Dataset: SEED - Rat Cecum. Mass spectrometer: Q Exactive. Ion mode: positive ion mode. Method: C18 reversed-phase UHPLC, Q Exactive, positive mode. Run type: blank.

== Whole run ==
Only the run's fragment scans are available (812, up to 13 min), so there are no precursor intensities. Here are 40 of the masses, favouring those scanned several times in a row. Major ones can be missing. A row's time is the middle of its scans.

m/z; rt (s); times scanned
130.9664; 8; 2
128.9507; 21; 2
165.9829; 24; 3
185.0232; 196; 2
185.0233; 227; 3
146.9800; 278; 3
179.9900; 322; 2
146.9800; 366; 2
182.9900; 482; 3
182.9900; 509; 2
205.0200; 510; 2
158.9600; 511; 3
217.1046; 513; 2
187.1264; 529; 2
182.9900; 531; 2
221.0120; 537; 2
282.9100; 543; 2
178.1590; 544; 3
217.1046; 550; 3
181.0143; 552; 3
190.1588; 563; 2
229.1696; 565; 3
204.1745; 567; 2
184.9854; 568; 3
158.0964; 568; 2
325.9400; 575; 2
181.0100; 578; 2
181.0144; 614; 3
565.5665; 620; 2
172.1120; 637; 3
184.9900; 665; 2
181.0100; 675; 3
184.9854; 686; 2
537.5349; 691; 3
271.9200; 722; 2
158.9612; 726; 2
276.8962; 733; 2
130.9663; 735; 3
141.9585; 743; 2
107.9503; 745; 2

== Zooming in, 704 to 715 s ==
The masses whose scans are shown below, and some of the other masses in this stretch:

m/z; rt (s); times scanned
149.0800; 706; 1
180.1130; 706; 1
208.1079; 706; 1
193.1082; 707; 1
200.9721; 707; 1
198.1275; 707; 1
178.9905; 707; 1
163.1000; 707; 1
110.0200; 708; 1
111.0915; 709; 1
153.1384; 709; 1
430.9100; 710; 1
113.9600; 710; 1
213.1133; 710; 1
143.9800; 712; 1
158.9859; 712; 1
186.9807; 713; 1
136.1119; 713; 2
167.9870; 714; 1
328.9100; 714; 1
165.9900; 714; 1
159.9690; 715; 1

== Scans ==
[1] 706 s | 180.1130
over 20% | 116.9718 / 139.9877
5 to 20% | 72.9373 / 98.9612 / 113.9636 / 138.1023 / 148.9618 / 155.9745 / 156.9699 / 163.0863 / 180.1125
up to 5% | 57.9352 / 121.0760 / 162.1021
Tentative composition C9H14N3O+. A better scan would help confirm this. Some main peaks are unassigned, so the spectrum may be mixed.

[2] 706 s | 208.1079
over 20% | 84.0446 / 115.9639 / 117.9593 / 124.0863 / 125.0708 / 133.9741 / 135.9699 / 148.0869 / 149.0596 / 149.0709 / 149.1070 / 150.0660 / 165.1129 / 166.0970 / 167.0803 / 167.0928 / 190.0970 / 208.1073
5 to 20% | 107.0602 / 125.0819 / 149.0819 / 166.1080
Tentative composition C10H14N3O2+.
Peaks: 208.1073: precursor; 190.0970: C10H12N3O+ loss of H2O; 166.0970: C8H12N3O+ loss of C2H2O; 150.0660: C7H8N3O+ loss of C3H6O; 149.1070: C9H13N2+ loss of CHNO2; 149.0709: C8H9N2O+ loss of C2H5NO; 149.0596: C9H9O2+ loss of CH5N3; 148.0869: C8H10N3+ loss of C2H4O2; 125.0708: C6H9N2O+ loss of C4H5NO; 124.0863: C6H10N3+ loss of C4H4O2; 107.0602: C6H7N2+ loss of C4H7NO2; 84.0446: C4H6NO+ loss of C6H8N2O
Chance of each structure for C10H13N3O2 [M+H]+: N-(3-acetamido-5-aminophenyl)acetamide, CC(=O)Nc1cc(N)cc(NC(C)=O)c1: 0.10; N-(3-acetamido-4-aminophenyl)acetamide, CC(=O)Nc1ccc(N)c(NC(C)=O)c1: 0.05; N-(4-acetamido-3-aminophenyl)acetamide, CC(=O)Nc1ccc(NC(C)=O)c(N)c1: 0.03; something else: 0.82

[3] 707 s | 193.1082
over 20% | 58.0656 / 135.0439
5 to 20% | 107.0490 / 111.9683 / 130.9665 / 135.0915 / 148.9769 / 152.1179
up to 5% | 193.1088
Tentative composition C9H13N4O+. This ion alone may not settle the call.

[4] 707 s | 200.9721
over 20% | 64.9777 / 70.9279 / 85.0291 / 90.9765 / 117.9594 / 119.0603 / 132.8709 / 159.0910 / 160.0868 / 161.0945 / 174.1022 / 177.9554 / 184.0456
Likely inorganic or metal-containing ion. A better scan would help confirm this.

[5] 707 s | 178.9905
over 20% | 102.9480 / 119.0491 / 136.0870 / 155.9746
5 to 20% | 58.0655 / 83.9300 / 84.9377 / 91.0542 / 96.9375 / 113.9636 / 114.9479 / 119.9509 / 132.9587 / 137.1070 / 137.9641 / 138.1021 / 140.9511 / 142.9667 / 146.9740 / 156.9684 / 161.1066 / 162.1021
Likely inorganic or metal-containing ion. A better scan would help confirm this.

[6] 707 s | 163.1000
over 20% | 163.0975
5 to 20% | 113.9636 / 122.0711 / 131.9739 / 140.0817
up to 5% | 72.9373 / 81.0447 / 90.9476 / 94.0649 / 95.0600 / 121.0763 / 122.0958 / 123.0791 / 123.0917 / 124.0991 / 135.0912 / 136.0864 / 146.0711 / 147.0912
No confident formula. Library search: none.

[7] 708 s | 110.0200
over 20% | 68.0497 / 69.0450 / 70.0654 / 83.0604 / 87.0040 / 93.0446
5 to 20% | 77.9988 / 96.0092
No confident formula. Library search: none.

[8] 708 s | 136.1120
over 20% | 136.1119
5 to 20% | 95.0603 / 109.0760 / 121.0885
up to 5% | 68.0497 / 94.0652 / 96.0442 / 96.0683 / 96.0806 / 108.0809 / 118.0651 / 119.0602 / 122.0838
The ion is C9H14N+.

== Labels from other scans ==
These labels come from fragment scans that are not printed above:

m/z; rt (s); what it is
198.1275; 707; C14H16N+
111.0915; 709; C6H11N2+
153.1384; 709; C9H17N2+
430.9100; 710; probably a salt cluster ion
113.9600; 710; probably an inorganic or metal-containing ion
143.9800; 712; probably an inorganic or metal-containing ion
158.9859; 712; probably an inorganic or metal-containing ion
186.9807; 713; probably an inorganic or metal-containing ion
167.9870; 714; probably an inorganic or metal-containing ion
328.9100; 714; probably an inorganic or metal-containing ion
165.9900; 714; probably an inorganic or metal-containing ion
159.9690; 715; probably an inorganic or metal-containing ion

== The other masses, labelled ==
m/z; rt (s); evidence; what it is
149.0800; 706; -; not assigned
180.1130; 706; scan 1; tentatively C9H14N3O+ (the spectrum may be mixed)
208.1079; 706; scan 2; tentatively C10H14N3O2+
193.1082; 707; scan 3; tentatively C9H13N4O+
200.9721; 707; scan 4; probably an inorganic or metal-containing ion
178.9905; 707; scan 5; probably an inorganic or metal-containing ion
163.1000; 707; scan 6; not assigned
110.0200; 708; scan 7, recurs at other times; not assigned (perhaps background, or a peak's tail)
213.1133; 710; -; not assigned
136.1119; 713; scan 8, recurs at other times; probably C9H14N+ (perhaps background, or a peak's tail)